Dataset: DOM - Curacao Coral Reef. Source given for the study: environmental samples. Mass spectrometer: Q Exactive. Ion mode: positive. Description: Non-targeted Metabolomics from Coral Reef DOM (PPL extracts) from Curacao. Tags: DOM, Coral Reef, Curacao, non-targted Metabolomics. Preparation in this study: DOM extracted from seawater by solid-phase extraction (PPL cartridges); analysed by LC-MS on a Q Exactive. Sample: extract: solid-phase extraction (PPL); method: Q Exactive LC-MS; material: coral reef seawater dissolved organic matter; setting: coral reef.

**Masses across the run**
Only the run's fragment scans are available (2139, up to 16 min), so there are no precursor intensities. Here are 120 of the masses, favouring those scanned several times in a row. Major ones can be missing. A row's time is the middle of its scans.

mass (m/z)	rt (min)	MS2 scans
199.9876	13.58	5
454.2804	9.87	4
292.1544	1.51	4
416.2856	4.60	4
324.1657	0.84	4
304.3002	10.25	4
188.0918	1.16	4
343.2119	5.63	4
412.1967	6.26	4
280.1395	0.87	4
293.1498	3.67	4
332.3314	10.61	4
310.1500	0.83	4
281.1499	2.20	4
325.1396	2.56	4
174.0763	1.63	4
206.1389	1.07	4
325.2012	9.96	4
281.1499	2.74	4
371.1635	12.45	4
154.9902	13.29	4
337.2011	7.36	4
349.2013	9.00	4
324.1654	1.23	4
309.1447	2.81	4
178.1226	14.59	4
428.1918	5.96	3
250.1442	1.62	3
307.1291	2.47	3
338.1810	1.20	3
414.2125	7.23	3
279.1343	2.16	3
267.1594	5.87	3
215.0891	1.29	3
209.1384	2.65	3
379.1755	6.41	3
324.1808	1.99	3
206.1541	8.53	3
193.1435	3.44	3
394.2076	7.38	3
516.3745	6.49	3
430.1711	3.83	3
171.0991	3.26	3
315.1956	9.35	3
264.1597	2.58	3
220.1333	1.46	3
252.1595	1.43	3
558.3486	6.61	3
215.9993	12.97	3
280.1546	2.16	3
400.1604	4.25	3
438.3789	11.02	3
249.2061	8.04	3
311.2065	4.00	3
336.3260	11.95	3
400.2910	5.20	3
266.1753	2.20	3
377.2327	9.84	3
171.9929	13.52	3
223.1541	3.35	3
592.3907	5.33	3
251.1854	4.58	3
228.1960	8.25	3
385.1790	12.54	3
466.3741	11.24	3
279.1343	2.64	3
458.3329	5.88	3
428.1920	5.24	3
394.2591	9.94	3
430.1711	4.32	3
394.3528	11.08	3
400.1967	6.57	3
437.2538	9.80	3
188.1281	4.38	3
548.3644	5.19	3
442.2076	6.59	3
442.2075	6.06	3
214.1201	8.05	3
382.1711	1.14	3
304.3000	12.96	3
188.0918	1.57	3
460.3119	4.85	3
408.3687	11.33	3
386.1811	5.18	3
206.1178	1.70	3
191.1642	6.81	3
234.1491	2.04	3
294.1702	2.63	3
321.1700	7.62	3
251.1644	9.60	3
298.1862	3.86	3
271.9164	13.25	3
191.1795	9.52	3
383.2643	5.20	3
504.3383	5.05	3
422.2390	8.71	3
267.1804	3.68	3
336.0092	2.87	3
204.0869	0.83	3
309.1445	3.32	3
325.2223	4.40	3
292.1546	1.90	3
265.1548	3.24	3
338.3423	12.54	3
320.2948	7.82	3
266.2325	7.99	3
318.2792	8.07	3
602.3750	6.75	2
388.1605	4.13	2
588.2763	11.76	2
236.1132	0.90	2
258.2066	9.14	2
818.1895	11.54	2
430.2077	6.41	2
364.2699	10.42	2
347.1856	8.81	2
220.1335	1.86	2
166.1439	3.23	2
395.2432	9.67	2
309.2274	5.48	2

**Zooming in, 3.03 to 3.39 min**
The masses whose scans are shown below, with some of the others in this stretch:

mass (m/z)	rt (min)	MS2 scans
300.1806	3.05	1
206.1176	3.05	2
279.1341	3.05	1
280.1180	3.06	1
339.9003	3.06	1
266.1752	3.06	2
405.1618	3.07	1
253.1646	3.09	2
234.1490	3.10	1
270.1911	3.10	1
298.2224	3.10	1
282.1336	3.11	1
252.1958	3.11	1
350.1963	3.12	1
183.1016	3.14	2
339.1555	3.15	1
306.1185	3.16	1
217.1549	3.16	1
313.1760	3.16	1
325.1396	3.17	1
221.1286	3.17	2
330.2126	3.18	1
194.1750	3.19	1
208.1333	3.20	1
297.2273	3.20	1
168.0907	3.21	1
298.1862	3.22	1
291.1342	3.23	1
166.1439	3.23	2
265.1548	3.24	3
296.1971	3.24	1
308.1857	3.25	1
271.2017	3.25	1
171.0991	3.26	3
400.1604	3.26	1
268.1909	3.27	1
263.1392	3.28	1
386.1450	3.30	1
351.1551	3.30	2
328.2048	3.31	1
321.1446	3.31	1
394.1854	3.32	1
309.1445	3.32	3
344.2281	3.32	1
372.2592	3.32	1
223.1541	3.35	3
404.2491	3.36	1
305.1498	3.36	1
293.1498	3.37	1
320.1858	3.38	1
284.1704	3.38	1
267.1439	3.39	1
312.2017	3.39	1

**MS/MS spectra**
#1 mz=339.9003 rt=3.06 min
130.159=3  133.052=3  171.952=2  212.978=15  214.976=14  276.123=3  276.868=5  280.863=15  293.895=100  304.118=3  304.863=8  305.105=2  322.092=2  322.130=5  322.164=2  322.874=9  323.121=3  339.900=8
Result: Likely inorganic or metal-containing ion. Estimated probability 0.80.

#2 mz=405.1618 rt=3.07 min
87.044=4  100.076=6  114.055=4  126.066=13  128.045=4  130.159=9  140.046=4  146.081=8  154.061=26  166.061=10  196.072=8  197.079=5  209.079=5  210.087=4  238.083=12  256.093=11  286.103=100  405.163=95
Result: Candidate ion formulas, none certain: C15H25N4O9+, score 0.61. If right, neutral C15H24N4O9, [M+H]+. If C15H25N4O9+: assigned ions: 286.103 C11H16N3O6+, 256.093 C10H14N3O5+, 238.083 C10H12N3O4+, 210.087 C9H12N3O3+, 196.072 C8H10N3O3+, 166.061 C7H8N3O2+, 154.061 C6H8N3O2+, 146.081 C6H12NO3+, 130.159 C8H20N+, 126.066 C5H8N3O+, 100.076 C5H10NO+, 87.044 C4H7O2+.

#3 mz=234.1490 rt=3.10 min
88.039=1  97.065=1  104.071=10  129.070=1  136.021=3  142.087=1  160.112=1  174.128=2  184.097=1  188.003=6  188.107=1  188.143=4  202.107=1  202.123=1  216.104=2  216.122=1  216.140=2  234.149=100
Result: Best ion formula, uncertain: C14H20NO2+. Estimated probability 0.89.
Assigned peaks:
234.149 = C14H20NO2+ (precursor)
202.123 = C13H16NO+
188.143 = C13H18N+
188.107 = C12H14NO+
174.128 = C12H16N+
160.112 = C11H14N+
142.087 = C7H12NO2+
129.070 = C10H9+
104.071 = C4H10NO2+
97.065 = C6H9O+
88.039 = C3H6NO2+

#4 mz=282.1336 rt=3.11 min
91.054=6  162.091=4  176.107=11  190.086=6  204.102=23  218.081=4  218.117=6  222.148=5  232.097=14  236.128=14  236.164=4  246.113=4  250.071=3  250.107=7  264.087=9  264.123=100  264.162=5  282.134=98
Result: Ion C14H20NO5+, likely [M+H]+ of C14H19NO5; structure open. Estimated probability 0.95.
Assigned peaks:
282.134 = C14H20NO5+ (precursor)
264.123 = C14H18NO4+
250.107 = C13H16NO4+
236.128 = C13H18NO3+
232.097 = C13H14NO3+
218.117 = C13H16NO2+
204.102 = C12H14NO2+
190.086 = C11H12NO2+
176.107 = C11H14NO+
162.091 = C10H12NO+
91.054 = C7H7+

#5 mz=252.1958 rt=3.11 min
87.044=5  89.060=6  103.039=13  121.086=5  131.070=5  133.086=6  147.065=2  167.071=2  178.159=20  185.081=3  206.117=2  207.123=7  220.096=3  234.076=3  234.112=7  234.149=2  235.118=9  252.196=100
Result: Best ion formula, uncertain: C15H26NO2+.

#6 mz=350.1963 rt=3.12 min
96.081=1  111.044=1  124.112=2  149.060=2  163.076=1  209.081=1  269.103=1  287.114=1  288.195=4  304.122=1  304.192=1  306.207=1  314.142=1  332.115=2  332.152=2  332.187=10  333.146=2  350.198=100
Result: Best ion formula, uncertain: C19H28NO5+. Estimated probability 0.85.
Assigned peaks:
350.198 = C19H28NO5+ (precursor)
332.187 = C19H26NO4+
306.207 = C18H28NO3+
304.192 = C18H26NO3+
288.195 = C18H26NO2+
209.081 = C11H13O4+
163.076 = C10H11O2+
149.060 = C9H9O2+
124.112 = C8H14N+
111.044 = C6H7O2+
96.081 = C6H10N+

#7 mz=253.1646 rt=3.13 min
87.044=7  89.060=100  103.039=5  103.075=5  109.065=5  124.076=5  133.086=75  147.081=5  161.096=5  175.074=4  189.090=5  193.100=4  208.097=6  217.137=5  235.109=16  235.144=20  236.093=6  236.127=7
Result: Fragments with one fitting formula: 133.086 C6H13O3+, 89.060 C4H9O2+. Candidate ion formulas, none certain: C11H25O6+, score 0.44.

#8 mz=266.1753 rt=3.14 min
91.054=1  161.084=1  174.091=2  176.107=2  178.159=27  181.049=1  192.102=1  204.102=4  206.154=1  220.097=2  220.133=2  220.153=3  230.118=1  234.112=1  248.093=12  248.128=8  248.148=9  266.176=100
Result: Best ion formula, uncertain: C15H24NO3+. Estimated probability 0.71.
Assigned peaks:
266.176 = C15H24NO3+ (precursor)
220.133 = C13H18NO2+
206.154 = C13H20NO+
204.102 = C12H14NO2+
178.159 = C12H20N+
176.107 = C11H14NO+
Ranked candidates for C15H23NO3 [M+H]+:
2-acetamido-3-(1-adamantyl)propanoic acid, CC(=O)NC(CC12CC3CC(CC(C3)C1)C2)C(=O)O (43%)
2-acetamido-3-(2-adamantyl)propanoic acid, CC(=O)NC(CC1C2CC3CC(C2)CC1C3)C(=O)O (5%)
3-(1-acetamidoethyl)adamantane-1-carboxylic acid, CC(=O)NC(C)C12CC3CC(CC(C(=O)O)(C3)C1)C2 (4%)
other (48%)

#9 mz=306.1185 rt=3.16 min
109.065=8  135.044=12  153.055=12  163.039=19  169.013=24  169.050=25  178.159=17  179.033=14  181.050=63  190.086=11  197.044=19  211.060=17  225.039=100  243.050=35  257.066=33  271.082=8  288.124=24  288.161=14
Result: Best ion formula, uncertain: C12H20NO8+. Estimated probability 0.89.
Assigned peaks:
271.082 = C12H15O7+
257.066 = C11H13O7+
243.050 = C10H11O7+
225.039 = C10H9O6+
211.060 = C10H11O5+
197.044 = C9H9O5+
190.086 = C11H12NO2+
181.050 = C9H9O4+
179.033 = C9H7O4+
169.050 = C8H9O4+
163.039 = C9H7O3+
153.055 = C8H9O3+
135.044 = C8H7O2+
109.065 = C7H9O+
Ranked candidates for C12H16O8 [M+NH4]+:
tetramethyl cyclobutane-1,2,3,4-tetracarboxylate, COC(=O)C1C(C(=O)OC)C(C(=O)OC)C1C(=O)OC (13%)
COC(=O)CC1C(=O)OCC(C(=O)OC)C1C(=O)OC (4%)
dimethyl 2-(4-methoxycarbonyl-2-oxooxolan-3-yl)butanedioate, COC(=O)CC(C(=O)OC)C1C(=O)OCC1C(=O)OC (3%)
other (80%)

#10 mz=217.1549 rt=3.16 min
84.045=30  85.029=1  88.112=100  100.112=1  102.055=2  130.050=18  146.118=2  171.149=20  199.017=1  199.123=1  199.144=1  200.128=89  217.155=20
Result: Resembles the [M+H]+ spectrum of Theanine (CCNC(=O)CCC(N)C(=O)O, m/z 175.1077); the precursor differs by +C3H6. That gives C10H20N2O3 ([M+H]+). The link is tentative.
Assigned peaks:
217.155 = C10H21N2O3+ (precursor)
200.128 = C10H18NO3+
199.144 = C10H19N2O2+
171.149 = C9H19N2O+
130.050 = C5H8NO3+
88.112 = C5H14N+
85.029 = C4H5O2+
84.045 = C4H6NO+

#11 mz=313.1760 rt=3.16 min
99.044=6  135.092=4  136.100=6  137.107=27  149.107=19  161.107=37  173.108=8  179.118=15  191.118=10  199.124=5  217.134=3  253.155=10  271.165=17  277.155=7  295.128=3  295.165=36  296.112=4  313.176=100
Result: Ion C15H25N2O5+, likely [M+H]+ of C15H24N2O5; structure open. Estimated probability 0.98.
Assigned peaks:
313.176 = C15H25N2O5+ (precursor)
295.165 = C15H23N2O4+
277.155 = C15H21N2O3+
271.165 = C13H23N2O4+
253.155 = C13H21N2O3+
217.134 = C13H17N2O+
199.124 = C13H15N2+
191.118 = C11H15N2O+
179.118 = C10H15N2O+
161.107 = C10H13N2+
149.107 = C9H13N2+
137.107 = C8H13N2+
136.100 = C8H12N2+•
135.092 = C8H11N2+
99.044 = C5H7O2+
Ranked candidates for C15H24N2O5 [M+H]+:
CC(=O)Nc1cc(C)c(C)cc1NCC(O)C(O)C(O)CO (in silico) (21%)
other (79%)

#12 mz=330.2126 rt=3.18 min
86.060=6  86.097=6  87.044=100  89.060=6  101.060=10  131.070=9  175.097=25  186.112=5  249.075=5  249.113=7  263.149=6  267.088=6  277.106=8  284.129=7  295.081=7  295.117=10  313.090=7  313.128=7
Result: Ion C13H32NO8+, likely [M+NH4]+ of C13H28O8; structure open. This scan alone may not settle the call. Estimated probability 0.86.
Assigned peaks:
263.149 = C12H23O6+
175.097 = C8H15O4+
131.070 = C6H11O3+
101.060 = C5H9O2+
89.060 = C4H9O2+
87.044 = C4H7O2+

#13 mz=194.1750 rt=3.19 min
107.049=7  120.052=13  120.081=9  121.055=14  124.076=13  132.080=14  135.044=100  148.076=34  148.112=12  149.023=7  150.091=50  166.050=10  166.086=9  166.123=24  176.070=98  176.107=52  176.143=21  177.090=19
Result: No annotation.

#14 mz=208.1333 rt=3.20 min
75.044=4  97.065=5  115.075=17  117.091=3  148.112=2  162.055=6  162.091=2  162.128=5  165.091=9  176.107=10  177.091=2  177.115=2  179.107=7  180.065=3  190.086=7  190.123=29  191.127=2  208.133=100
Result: The ion is C12H18NO2+. Estimated probability 1.00.
Assigned peaks:
208.133 = C12H18NO2+ (precursor)
190.123 = C12H16NO+
179.107 = C11H15O2+
177.091 = C11H13O2+
176.107 = C11H14NO+
165.091 = C10H13O2+
162.128 = C11H16N+
162.091 = C10H12NO+
148.112 = C10H14N+
117.091 = C6H13O2+
115.075 = C6H11O2+
97.065 = C6H9O+
75.044 = C3H7O2+

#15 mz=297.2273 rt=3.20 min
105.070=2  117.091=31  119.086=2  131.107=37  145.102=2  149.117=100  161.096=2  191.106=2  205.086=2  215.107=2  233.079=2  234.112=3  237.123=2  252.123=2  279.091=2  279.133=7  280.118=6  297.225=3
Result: The ion is C14H33O6+. Estimated probability 0.98.
Assigned peaks:
297.225 = C14H33O6+ (precursor)
149.117 = C7H17O3+
131.107 = C7H15O2+
117.091 = C6H13O2+

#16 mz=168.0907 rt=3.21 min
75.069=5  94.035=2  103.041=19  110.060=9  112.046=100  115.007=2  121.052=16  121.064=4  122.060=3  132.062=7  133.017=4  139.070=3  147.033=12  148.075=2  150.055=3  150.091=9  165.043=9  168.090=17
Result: Fragments with one fitting formula: 110.060 C6H8NO+.

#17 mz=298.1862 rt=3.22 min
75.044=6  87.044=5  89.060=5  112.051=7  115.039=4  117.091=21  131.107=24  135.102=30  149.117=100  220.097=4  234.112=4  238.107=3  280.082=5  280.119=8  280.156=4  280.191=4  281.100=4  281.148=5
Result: Ion C12H28NO7+, likely [M+NH4]+ of C12H24O7; structure open. Estimated probability 0.90.
Assigned peaks:
149.117 = C7H17O3+
135.102 = C6H15O3+
131.107 = C7H15O2+
117.091 = C6H13O2+
115.039 = C5H7O3+
89.060 = C4H9O2+
87.044 = C4H7O2+
75.044 = C3H7O2+

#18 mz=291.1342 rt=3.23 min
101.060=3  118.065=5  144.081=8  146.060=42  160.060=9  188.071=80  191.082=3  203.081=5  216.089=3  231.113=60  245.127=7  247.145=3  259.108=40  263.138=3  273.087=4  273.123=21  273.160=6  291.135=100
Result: The ion is C15H19N2O4+. Estimated probability 1.00.
Assigned peaks:
291.135 = C15H19N2O4+ (precursor)
273.123 = C15H17N2O3+
263.138 = C14H19N2O3+
259.108 = C14H15N2O3+
231.113 = C13H15N2O2+
203.081 = C11H11N2O2+
191.082 = C10H11N2O2+
188.071 = C11H10NO2+
160.060 = C6H10NO4+
146.060 = C9H8NO+
144.081 = C10H10N+
118.065 = C8H8N+

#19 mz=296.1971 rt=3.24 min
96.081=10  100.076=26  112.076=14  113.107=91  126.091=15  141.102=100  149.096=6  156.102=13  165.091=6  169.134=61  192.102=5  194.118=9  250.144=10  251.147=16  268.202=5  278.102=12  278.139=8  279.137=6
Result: Best ion formula, uncertain: C15H26N3O3+. Estimated probability 0.82.
Assigned peaks:
268.202 = C14H26N3O2+
250.144 = C14H20NO3+
194.118 = C11H16NO2+
192.102 = C11H14NO2+
169.134 = C9H17N2O+
165.091 = C10H13O2+
156.102 = C8H14NO2+
149.096 = C10H13O+
141.102 = C7H13N2O+
126.091 = C7H12NO+
113.107 = C6H13N2+
112.076 = C6H10NO+
100.076 = C5H10NO+
96.081 = C6H10N+

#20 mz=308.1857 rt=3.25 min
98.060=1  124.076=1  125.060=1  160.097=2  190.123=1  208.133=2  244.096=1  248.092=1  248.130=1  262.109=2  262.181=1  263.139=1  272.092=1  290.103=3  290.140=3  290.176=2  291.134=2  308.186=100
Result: Best ion formula, uncertain: C17H26NO4+. Estimated probability 0.78.
Assigned peaks:
308.186 = C17H26NO4+ (precursor)
290.176 = C17H24NO3+
208.133 = C12H18NO2+
190.123 = C12H16NO+
160.097 = C7H14NO3+
125.060 = C7H9O2+
124.076 = C7H10NO+
98.060 = C5H8NO+

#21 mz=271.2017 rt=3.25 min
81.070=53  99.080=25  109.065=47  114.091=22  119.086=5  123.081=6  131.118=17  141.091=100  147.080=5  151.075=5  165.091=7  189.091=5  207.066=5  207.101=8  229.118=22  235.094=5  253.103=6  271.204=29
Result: Ion C14H27N2O3+, likely [M+H]+ of C14H26N2O3; structure open. Estimated probability 0.85.
Assigned peaks:
271.204 = C14H27N2O3+ (precursor)
147.080 = C10H11O+
141.091 = C8H13O2+
131.118 = C6H15N2O+
123.081 = C8H11O+
119.086 = C9H11+
114.091 = C6H12NO+
109.065 = C7H9O+
99.080 = C6H11O+
81.070 = C6H9+

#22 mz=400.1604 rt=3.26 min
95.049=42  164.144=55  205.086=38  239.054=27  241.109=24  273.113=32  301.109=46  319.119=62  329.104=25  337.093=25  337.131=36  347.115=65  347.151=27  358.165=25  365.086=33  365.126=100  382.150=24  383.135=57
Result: The ion is C18H26NO9+.

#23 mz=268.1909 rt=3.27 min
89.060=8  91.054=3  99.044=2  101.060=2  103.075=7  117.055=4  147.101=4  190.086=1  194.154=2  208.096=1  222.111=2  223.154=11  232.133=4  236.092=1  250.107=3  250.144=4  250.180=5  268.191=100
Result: Best ion formula, uncertain: C15H26NO3+. Estimated probability 0.71.
Assigned peaks:
268.191 = C15H26NO3+ (precursor)
250.180 = C15H24NO2+
194.154 = C12H20NO+
147.101 = C7H15O3+
117.055 = C5H9O3+
103.075 = C5H11O2+
101.060 = C5H9O2+
99.044 = C5H7O2+
91.054 = C7H7+

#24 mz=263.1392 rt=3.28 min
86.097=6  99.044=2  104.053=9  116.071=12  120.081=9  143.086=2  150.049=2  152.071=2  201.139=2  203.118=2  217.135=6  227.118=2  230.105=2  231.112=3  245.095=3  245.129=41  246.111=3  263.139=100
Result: The ion is C14H19N2O3+. Estimated probability 0.99.
Assigned peaks:
263.139 = C14H19N2O3+ (precursor)
245.129 = C14H17N2O2+
231.112 = C13H15N2O2+
227.118 = C14H15N2O+
203.118 = C12H15N2O+
201.139 = C13H17N2+
152.071 = C8H10NO2+
143.086 = C11H11+
120.081 = C8H10N+
116.071 = C5H10NO2+
99.044 = C5H7O2+
86.097 = C5H12N+

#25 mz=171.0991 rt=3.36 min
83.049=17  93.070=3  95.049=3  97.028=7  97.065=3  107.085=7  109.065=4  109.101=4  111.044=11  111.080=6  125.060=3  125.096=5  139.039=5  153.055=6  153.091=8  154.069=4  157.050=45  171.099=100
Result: The ion is C7H16NaO3+. Another ion of the same compound would help confirm this.

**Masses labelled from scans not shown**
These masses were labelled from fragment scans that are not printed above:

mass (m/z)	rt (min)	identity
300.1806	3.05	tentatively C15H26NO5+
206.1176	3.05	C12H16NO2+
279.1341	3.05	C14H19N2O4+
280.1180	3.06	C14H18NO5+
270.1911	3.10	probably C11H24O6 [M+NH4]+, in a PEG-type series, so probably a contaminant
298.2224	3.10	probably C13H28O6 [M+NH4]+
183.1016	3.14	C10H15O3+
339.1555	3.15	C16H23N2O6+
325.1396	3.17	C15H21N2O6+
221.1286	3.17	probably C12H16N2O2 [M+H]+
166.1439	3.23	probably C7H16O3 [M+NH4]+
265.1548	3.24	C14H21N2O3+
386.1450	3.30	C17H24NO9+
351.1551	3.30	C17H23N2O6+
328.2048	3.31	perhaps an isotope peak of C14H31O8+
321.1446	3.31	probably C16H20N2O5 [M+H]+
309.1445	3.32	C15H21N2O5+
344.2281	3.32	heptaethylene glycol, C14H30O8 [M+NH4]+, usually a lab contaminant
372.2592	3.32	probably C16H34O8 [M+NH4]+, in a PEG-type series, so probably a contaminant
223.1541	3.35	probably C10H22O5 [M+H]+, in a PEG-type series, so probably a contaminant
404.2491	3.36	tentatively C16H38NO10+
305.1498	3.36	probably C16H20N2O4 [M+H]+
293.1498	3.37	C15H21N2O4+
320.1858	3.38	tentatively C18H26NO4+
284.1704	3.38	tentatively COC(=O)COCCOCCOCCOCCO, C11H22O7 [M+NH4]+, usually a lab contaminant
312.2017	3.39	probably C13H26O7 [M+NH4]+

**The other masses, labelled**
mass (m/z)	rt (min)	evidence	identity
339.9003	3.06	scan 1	probably an inorganic or metal-containing ion
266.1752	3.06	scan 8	tentatively C15H24NO3+
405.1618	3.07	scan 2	no label
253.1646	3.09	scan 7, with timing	probably [M+H]+ of the molecule that gives 270.1911 (C11H24O6), in a PEG-type series, so probably a contaminant
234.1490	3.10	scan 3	tentatively C14H20NO2+
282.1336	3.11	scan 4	probably C14H19NO5 [M+H]+
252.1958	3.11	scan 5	tentatively C15H26NO2+
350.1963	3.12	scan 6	tentatively C19H28NO5+
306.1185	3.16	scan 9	tentatively C12H20NO8+
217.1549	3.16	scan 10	probably C10H20N2O3 [M+H]+
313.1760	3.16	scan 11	probably C15H24N2O5 [M+H]+
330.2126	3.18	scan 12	probably C13H28O8 [M+NH4]+
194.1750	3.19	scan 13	no label
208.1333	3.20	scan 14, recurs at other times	C12H18NO2+ (perhaps background, or a peak's tail)
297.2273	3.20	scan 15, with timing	probably [2M+H]+ of the molecule that gives 166.1439 (C7H16O3)
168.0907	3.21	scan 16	no label
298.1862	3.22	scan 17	probably C12H24O7 [M+NH4]+
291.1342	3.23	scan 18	C15H19N2O4+
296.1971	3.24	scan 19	tentatively C15H26N3O3+
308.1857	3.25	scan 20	tentatively C17H26NO4+
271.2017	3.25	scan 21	probably C14H26N2O3 [M+H]+
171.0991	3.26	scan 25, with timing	probably [M+Na]+ of the molecule that gives 166.1439 (C7H16O3)
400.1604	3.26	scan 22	probably C18H26NO9+
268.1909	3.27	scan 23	tentatively C15H26NO3+
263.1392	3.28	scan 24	C14H19N2O3+
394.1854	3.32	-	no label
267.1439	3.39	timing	probably [M+H]+ of the molecule that gives 284.1704 (tentatively COC(=O)COCCOCCOCCOCCO), usually a lab contaminant

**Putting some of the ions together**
- At 3.10 min, 2 masses probably come from one molecule, C11H24O6, in a PEG-type series, so probably a contaminant: 270.1911 [M+NH4]+ and 253.1646 [M+H]+.
- At 3.23 min, 3 masses probably come from one molecule, C7H16O3: 166.1439 [M+NH4]+, 171.0991 [M+Na]+ and 297.2273 [2M+H]+.
- At 3.38 min, 2 masses probably come from one molecule, tentatively COC(=O)COCCOCCOCCOCCO (C11H22O7), usually a lab contaminant: 284.1704 [M+NH4]+ and 267.1439 [M+H]+.